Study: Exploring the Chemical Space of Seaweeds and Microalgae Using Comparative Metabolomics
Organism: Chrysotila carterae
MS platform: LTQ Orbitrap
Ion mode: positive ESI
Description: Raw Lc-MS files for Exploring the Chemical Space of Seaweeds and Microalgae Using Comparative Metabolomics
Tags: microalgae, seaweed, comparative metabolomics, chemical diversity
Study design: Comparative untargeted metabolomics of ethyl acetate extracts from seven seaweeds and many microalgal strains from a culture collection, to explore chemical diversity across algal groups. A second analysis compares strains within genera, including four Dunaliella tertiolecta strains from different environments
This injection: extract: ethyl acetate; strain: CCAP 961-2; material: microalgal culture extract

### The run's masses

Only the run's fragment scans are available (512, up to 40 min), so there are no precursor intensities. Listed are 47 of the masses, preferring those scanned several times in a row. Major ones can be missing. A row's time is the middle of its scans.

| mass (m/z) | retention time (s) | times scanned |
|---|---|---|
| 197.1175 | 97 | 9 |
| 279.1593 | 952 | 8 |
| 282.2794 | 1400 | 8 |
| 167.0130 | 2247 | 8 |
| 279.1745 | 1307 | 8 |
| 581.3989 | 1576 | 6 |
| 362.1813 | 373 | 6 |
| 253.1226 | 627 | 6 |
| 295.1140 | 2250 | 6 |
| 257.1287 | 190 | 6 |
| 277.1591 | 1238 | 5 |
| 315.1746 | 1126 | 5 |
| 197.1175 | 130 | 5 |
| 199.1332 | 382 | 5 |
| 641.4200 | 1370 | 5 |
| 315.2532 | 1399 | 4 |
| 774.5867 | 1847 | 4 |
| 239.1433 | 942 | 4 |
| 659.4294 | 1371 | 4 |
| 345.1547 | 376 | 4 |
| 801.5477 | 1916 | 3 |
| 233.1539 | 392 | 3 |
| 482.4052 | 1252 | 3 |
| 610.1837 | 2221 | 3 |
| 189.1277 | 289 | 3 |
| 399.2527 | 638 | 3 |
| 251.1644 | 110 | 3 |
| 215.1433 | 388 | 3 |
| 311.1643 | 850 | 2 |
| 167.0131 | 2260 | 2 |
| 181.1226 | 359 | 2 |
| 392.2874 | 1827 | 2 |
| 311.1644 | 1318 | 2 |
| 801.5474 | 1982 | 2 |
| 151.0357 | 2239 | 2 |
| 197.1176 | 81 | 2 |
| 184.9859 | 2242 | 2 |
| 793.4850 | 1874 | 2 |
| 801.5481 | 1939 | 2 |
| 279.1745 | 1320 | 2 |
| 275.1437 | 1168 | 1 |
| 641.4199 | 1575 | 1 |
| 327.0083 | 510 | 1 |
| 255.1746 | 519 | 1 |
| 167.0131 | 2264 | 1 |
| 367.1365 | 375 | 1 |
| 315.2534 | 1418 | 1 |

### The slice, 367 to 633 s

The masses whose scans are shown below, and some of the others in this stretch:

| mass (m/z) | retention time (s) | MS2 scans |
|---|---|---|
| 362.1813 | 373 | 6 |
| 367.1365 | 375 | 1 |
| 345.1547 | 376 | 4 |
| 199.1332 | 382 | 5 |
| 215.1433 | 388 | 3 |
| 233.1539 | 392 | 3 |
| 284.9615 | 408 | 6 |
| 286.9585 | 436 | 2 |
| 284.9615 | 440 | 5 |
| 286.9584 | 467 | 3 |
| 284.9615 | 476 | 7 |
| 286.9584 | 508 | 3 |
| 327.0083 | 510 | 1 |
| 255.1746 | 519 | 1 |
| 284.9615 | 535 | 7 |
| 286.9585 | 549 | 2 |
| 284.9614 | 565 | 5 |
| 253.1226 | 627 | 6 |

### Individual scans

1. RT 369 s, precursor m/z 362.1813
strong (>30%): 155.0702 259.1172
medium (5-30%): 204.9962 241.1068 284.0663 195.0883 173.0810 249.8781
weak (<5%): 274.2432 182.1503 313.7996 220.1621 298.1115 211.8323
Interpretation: Likely formula C16H24O8 ([M+NH4]+, ion C16H28NO8+).
Peak assignments: 155.0702: C8H11O3+ | 173.0810: C8H13O4+ | 241.1068: C12H17O5+ | 259.1172: C12H19O6+
Structure candidates for C16H24O8 [M+NH4]+, most likely first: 45% CC1CC(=O)OC(C)CC(=O)OC(C)CC(=O)OC(C)CC(=O)O1 | 55% not listed

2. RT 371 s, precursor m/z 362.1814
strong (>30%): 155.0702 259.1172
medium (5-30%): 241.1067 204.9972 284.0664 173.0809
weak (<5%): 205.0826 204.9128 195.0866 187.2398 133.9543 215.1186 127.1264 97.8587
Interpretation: Likely formula C16H24O8 ([M+NH4]+, ion C16H28NO8+).
Peak assignments: 155.0702: C8H11O3+ | 173.0809: C8H13O4+ | 204.9972: C6H5O8+ | 241.1067: C12H17O5+ | 259.1172: C12H19O6+
Structure candidates for C16H24O8 [M+NH4]+, most likely first: 45% CC1CC(=O)OC(C)CC(=O)OC(C)CC(=O)OC(C)CC(=O)O1 | 55% not listed

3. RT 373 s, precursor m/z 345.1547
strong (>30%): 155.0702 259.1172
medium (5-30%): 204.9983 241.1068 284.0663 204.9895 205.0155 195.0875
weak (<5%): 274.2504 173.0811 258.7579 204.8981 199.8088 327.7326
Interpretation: Elutes with scan 1, and the two masses fit one molecule, C16H24O8, as [M+NH4]+ there and [M+H]+ here. So this ion is probably C16H25O8+.
Peak assignments: 155.0702: C8H11O3+ | 173.0811: C8H13O4+ | 204.9983: C6H5O8+ | 241.1068: C12H17O5+ | 259.1172: C12H19O6+ (loss of C4H6O2)

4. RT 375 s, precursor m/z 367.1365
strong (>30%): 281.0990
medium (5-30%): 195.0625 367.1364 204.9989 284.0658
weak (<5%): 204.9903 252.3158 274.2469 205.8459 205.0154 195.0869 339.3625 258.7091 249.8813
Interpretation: Elutes with scan 1, and together they fit one molecule, C16H24O8, as [M+NH4]+ there and [M+Na]+ here. So this ion is probably C16H24NaO8+.
Peak assignments: 195.0625: C8H12NaO4+ | 281.0990: C12H18NaO6+ (loss of C4H6O2) | 367.1364: C16H24NaO8+ (precursor)

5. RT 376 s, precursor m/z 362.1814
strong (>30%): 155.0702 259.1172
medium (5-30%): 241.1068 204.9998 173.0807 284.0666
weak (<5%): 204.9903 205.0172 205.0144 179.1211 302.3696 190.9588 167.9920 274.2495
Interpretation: Likely formula C16H24O8 ([M+NH4]+, ion C16H28NO8+).
Peak assignments: 155.0702: C8H11O3+ | 173.0807: C8H13O4+ | 241.1068: C12H17O5+ | 259.1172: C12H19O6+
Structure candidates for C16H24O8 [M+NH4]+, most likely first: 45% CC1CC(=O)OC(C)CC(=O)OC(C)CC(=O)OC(C)CC(=O)O1 | 55% not listed

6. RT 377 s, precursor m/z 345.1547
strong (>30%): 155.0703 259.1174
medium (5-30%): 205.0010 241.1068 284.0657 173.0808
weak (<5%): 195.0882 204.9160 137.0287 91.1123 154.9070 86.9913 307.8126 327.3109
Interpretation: Comes out with scan 1, and together they fit one molecule, C16H24O8, as [M+NH4]+ there and [M+H]+ here. So this ion is probably C16H25O8+.
Peak assignments: 155.0703: C8H11O3+ | 173.0808: C8H13O4+ | 241.1068: C12H17O5+ | 259.1174: C12H19O6+ (loss of C4H6O2)

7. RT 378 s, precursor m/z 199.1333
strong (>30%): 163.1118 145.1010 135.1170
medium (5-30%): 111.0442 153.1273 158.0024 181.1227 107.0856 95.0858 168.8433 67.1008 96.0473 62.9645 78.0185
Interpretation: Composition C11H19O3+; not identified further.
Peak assignments: 95.0858: C7H11+ | 107.0856: C8H11+ (loss of C3H8O3) | 111.0442: C6H7O2+ (loss of C5H12O) | 135.1170: C10H15+ (loss of CH2O2 + H2O) | 145.1010: C11H13+ (loss of 3 H2O) | 153.1273: C10H17O+ (loss of CH2O2) | 163.1118: C11H15O+ (loss of 2 H2O) | 181.1227: C11H17O2+ (loss of H2O)

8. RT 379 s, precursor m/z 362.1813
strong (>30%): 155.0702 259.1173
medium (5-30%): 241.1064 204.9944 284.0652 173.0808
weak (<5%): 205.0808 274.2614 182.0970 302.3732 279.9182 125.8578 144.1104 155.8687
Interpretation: Likely formula C16H24O8 ([M+NH4]+, ion C16H28NO8+).
Peak assignments: 155.0702: C8H11O3+ | 173.0808: C8H13O4+ | 241.1064: C12H17O5+ | 259.1173: C12H19O6+
Structure candidates for C16H24O8 [M+NH4]+, most likely first: 45% CC1CC(=O)OC(C)CC(=O)OC(C)CC(=O)OC(C)CC(=O)O1 | 55% not listed

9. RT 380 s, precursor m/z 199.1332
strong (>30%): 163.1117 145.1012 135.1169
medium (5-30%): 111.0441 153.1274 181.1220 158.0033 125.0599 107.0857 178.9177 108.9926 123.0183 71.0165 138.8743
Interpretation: Composition C11H19O3+; not identified further.
Peak assignments: 107.0857: C8H11+ (loss of C3H8O3) | 111.0441: C6H7O2+ (loss of C5H12O) | 125.0599: C7H9O2+ (loss of C4H10O) | 135.1169: C10H15+ (loss of CH2O2 + H2O) | 145.1012: C11H13+ (loss of 3 H2O) | 153.1274: C10H17O+ (loss of CH2O2) | 163.1117: C11H15O+ (loss of 2 H2O) | 181.1220: C11H17O2+ (loss of H2O)

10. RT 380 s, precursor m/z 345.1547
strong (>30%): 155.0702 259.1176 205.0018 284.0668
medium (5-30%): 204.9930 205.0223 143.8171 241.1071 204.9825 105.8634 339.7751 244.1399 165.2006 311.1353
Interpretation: Comes out with scan 1, and the two masses fit one molecule, C16H24O8, as [M+NH4]+ there and [M+H]+ here. That would make the ion C16H25O8+.
Peak assignments: 155.0702: C8H11O3+ | 241.1071: C12H17O5+ | 259.1176: C12H19O6+ (loss of C4H6O2)

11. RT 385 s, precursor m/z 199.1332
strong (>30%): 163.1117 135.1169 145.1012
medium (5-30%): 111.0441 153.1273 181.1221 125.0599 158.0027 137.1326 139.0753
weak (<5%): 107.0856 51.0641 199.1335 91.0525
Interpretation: Composition C11H19O3+; not identified further.
Peak assignments: 107.0856: C8H11+ (loss of C3H8O3) | 111.0441: C6H7O2+ (loss of C5H12O) | 125.0599: C7H9O2+ (loss of C4H10O) | 135.1169: C10H15+ (loss of CH2O2 + H2O) | 137.1326: C10H17+ (loss of CH2O3) | 139.0753: C8H11O2+ (loss of C3H8O) | 145.1012: C11H13+ (loss of 3 H2O) | 153.1273: C10H17O+ (loss of CH2O2) | 163.1117: C11H15O+ (loss of 2 H2O) | 181.1221: C11H17O2+ (loss of H2O) | 199.1335: C11H19O3+ (precursor)

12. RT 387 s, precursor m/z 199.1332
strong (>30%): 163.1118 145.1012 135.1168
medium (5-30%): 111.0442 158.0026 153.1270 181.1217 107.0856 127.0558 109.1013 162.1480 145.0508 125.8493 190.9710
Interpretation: Likely formula C11H18O3 ([M+H]+, ion C11H19O3+).
Peak assignments: 107.0856: C8H11+ (loss of C3H8O3) | 109.1013: C8H13+ (loss of C3H6O3) | 111.0442: C6H7O2+ (loss of C5H12O) | 135.1168: C10H15+ (loss of CH2O2 + H2O) | 145.1012: C11H13+ (loss of 3 H2O) | 153.1270: C10H17O+ (loss of CH2O2) | 163.1118: C11H15O+ (loss of 2 H2O) | 181.1217: C11H17O2+ (loss of H2O)
Structure candidates for C11H18O3 [M+H]+, most likely first: 12% CC1=C(CCCCC(C)O)COC1=O (in silico) | 4% 4-[(1S)-1-hydroxyhexyl]-3-methylideneoxolan-2-one, C=C1C(=O)OCC1C(O)CCCCC | 3% Alkyldihydropyrone A, CC1=C(O)CC(CCC(C)C)OC1=O | 81% not listed

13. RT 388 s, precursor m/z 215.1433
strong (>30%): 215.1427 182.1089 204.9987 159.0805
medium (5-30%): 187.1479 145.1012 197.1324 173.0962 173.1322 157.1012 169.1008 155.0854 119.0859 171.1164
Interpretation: Composition C15H19O+; not identified further.
Peak assignments: 119.0859: C9H11+ (loss of C6H8O) | 145.1012: C11H13+ (loss of C4H6O) | 155.0854: C12H11+ (loss of C3H8O) | 157.1012: C12H13+ (loss of C3H6O) | 159.0805: C11H11O+ (loss of C4H8) | 169.1008: C13H13+ (loss of C2H6O) | 171.1164: C13H15+ (loss of C2H4O) | 173.0962: C12H13O+ (loss of C3H6) | 173.1322: C13H17+ (loss of C2H2O) | 182.1089: C14H14+• | 187.1479: C14H19+ (loss of CO) | 197.1324: C15H17+ (loss of H2O) | 215.1427: C15H19O+ (precursor)

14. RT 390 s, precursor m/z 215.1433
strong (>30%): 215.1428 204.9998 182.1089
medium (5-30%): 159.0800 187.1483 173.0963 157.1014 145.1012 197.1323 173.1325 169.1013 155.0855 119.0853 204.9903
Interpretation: Composition C15H19O+; not identified further.
Peak assignments: 119.0853: C9H11+ (loss of C6H8O) | 145.1012: C11H13+ (loss of C4H6O) | 155.0855: C12H11+ (loss of C3H8O) | 157.1014: C12H13+ (loss of C3H6O) | 159.0800: C11H11O+ (loss of C4H8) | 169.1013: C13H13+ (loss of C2H6O) | 173.0963: C12H13O+ (loss of C3H6) | 173.1325: C13H17+ (loss of C2H2O) | 182.1089: C14H14+• | 187.1483: C14H19+ (loss of CO) | 197.1323: C15H17+ (loss of H2O) | 215.1428: C15H19O+ (precursor)

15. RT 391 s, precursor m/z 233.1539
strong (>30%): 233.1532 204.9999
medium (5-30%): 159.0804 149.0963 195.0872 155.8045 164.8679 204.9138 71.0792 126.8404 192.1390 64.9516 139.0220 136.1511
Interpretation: Tentative composition C15H21O2+. This scan alone may not settle the call.

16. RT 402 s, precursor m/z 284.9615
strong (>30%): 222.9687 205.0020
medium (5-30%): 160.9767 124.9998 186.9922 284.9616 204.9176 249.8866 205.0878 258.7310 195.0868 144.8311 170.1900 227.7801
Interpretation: Likely Tris(2-chloroethyl) phosphate, O=P(OCCCl)(OCCCl)OCCCl (C6H12Cl3O4P, [M+H]+). Likely class: Organic phosphoric acids and derivatives. This scan alone may not settle the call.
Structure candidates for C6H12Cl3O4P [M+H]+, most likely first: 85% Tris(2-chloroethyl) phosphate, O=P(OCCCl)(OCCCl)OCCCl | 15% not listed

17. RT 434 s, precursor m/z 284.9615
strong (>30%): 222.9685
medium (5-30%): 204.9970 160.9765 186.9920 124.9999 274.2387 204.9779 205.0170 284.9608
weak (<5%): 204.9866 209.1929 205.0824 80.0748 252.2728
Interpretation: Likely Tris(2-chloroethyl) phosphate, O=P(OCCCl)(OCCCl)OCCCl (C6H12Cl3O4P, [M+H]+). Likely class: Organic phosphoric acids and derivatives. This scan alone may not settle the call.
Structure candidates for C6H12Cl3O4P [M+H]+, most likely first: 87% Tris(2-chloroethyl) phosphate, O=P(OCCCl)(OCCCl)OCCCl | 13% not listed

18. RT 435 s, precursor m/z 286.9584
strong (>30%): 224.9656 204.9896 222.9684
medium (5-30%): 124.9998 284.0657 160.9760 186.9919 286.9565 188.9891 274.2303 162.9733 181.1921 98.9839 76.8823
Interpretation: Composition C6H13Cl3O4P+; not identified further. What was isolated is the M+2 isotope of that ion.

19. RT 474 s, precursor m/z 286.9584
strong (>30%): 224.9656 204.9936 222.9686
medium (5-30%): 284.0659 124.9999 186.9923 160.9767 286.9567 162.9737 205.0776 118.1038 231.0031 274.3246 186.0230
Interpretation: Tentative composition C6H13Cl3O4P+. What was isolated is the M+2 isotope of that ion.

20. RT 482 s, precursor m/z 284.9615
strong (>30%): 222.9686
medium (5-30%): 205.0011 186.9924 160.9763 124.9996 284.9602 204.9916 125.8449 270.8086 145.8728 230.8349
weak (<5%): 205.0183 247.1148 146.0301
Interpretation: Likely Tris(2-chloroethyl) phosphate, O=P(OCCCl)(OCCCl)OCCCl (C6H12Cl3O4P, [M+H]+). Likely class: Organic phosphoric acids and derivatives. This scan alone may not settle the call.
Structure candidates for C6H12Cl3O4P [M+H]+, most likely first: 85% Tris(2-chloroethyl) phosphate, O=P(OCCCl)(OCCCl)OCCCl | 15% not listed

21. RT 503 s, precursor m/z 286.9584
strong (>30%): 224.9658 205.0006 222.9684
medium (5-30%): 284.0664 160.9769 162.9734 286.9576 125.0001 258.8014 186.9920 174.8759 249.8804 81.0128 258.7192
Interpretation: Composition C6H13Cl3O4P+; not identified further. What was isolated is the M+2 isotope of that ion.

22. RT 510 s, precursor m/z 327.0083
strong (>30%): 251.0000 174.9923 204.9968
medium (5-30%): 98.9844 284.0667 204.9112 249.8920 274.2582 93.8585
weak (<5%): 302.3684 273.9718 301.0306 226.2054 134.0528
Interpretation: Composition C9H19Cl3O4P+; not identified further. This scan alone may not settle the call.

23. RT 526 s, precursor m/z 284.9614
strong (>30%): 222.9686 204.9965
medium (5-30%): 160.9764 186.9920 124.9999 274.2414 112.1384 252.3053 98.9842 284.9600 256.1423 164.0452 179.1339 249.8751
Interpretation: Likely Tris(2-chloroethyl) phosphate, O=P(OCCCl)(OCCCl)OCCCl (C6H12Cl3O4P, [M+H]+). Likely class: Organic phosphoric acids and derivatives. This scan alone may not settle the call.
Structure candidates for C6H12Cl3O4P [M+H]+, most likely first: 87% Tris(2-chloroethyl) phosphate, O=P(OCCCl)(OCCCl)OCCCl | 13% not listed

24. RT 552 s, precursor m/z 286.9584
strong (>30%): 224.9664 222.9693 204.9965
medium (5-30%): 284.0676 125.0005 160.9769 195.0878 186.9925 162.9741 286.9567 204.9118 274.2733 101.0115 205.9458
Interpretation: Tentative composition C6H13Cl3O4P+. What was isolated is the M+2 isotope of that ion.

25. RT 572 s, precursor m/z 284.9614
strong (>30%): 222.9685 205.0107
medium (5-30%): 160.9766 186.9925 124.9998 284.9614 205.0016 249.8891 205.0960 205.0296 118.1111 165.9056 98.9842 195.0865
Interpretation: Likely Tris(2-chloroethyl) phosphate, O=P(OCCCl)(OCCCl)OCCCl (C6H12Cl3O4P, [M+H]+). Likely class: Organic phosphoric acids and derivatives. This scan alone may not settle the call.
Structure candidates for C6H12Cl3O4P [M+H]+, most likely first: 85% Tris(2-chloroethyl) phosphate, O=P(OCCCl)(OCCCl)OCCCl | 15% not listed

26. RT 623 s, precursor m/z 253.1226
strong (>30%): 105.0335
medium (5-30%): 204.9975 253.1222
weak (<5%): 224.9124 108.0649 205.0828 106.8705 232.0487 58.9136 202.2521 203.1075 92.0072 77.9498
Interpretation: Likely formula C17H16O2 ([M+H]+, ion C17H17O2+).
Peak assignments: 105.0335: C7H5O+ | 253.1222: C17H17O2+ (precursor)

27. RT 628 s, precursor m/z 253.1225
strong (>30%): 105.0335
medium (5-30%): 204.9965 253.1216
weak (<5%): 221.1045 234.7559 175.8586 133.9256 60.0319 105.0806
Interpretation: Tentative composition C17H17O2+.
Peak assignments: 105.0335: C7H5O+ | 253.1216: C17H17O2+ (precursor)

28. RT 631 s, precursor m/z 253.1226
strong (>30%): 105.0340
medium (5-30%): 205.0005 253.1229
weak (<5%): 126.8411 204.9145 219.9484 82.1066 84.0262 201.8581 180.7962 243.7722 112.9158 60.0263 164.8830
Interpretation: Tentative composition C17H17O2+. This scan alone may not settle the call.
Peak assignments: 105.0340: C7H5O+ | 253.1229: C17H17O2+ (precursor)

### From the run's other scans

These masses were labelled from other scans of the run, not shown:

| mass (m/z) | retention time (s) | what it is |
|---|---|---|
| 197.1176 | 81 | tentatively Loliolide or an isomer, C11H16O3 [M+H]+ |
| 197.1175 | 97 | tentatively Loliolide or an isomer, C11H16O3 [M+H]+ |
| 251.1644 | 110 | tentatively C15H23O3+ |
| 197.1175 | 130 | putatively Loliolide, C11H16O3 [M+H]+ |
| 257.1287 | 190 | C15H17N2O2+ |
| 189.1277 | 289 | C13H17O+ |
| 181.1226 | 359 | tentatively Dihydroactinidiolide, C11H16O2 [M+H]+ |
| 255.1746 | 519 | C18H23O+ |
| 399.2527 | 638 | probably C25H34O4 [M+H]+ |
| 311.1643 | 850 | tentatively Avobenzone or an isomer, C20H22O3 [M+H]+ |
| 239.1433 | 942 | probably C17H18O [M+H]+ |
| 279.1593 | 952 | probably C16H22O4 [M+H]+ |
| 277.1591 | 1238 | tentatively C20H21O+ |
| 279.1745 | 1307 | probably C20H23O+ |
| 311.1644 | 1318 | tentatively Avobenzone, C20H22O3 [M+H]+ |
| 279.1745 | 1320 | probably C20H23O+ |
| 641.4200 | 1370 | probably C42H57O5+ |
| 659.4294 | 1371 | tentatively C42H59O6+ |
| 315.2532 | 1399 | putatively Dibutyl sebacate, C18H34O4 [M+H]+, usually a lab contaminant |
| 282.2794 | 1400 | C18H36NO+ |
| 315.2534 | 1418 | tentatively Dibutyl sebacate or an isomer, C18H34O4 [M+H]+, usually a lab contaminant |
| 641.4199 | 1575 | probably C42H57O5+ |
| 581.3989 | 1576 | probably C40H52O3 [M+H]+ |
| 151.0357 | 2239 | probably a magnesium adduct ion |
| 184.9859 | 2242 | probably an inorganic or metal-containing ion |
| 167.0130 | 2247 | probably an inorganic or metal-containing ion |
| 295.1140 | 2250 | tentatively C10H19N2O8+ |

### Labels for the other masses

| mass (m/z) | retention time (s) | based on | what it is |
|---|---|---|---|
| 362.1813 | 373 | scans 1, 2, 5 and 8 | probably C16H24O8 [M+NH4]+ |
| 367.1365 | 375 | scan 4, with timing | probably [M+Na]+ of the molecule that gives 362.1813 (C16H24O8) |
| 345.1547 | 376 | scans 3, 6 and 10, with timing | probably [M+H]+ of the molecule that gives 362.1813 (C16H24O8) |
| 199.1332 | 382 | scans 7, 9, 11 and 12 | probably C11H18O3 [M+H]+ |
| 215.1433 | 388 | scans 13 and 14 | C15H19O+ |
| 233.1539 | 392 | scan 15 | tentatively C15H21O2+ |
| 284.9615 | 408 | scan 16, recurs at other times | likely Tris(2-chloroethyl) phosphate, C6H12Cl3O4P [M+H]+, usually a lab contaminant (perhaps background, or a peak's tail) |
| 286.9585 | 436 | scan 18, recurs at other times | perhaps an isotope peak of C6H13Cl3O4P+ (perhaps background, or a peak's tail) |
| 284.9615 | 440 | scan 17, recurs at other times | likely Tris(2-chloroethyl) phosphate, C6H12Cl3O4P [M+H]+, usually a lab contaminant (perhaps background, or a peak's tail) |
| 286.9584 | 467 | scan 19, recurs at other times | perhaps an isotope peak of C6H13Cl3O4P+ (perhaps background, or a peak's tail) |
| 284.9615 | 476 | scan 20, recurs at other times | likely Tris(2-chloroethyl) phosphate, C6H12Cl3O4P [M+H]+, usually a lab contaminant (perhaps background, or a peak's tail) |
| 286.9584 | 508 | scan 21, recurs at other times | perhaps an isotope peak of C6H13Cl3O4P+ (perhaps background, or a peak's tail) |
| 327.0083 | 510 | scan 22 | probably C9H19Cl3O4P+ |
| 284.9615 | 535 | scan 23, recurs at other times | likely Tris(2-chloroethyl) phosphate, C6H12Cl3O4P [M+H]+, usually a lab contaminant (perhaps background, or a peak's tail) |
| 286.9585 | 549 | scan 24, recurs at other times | perhaps an isotope peak of C6H13Cl3O4P+ (perhaps background, or a peak's tail) |
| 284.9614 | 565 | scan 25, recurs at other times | likely Tris(2-chloroethyl) phosphate, C6H12Cl3O4P [M+H]+, usually a lab contaminant (perhaps background, or a peak's tail) |
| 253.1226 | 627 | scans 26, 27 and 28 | probably C17H16O2 [M+H]+ |
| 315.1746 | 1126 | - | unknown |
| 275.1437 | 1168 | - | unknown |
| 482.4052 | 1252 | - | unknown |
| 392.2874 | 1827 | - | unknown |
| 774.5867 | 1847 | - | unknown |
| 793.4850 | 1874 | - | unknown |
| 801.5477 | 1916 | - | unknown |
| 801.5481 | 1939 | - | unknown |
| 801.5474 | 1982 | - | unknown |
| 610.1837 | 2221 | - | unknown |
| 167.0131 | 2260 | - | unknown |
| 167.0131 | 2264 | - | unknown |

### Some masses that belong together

- At 373 s, 3 masses probably come from one molecule, C16H24O8: 362.1813 [M+NH4]+, 345.1547 [M+H]+ and 367.1365 [M+Na]+.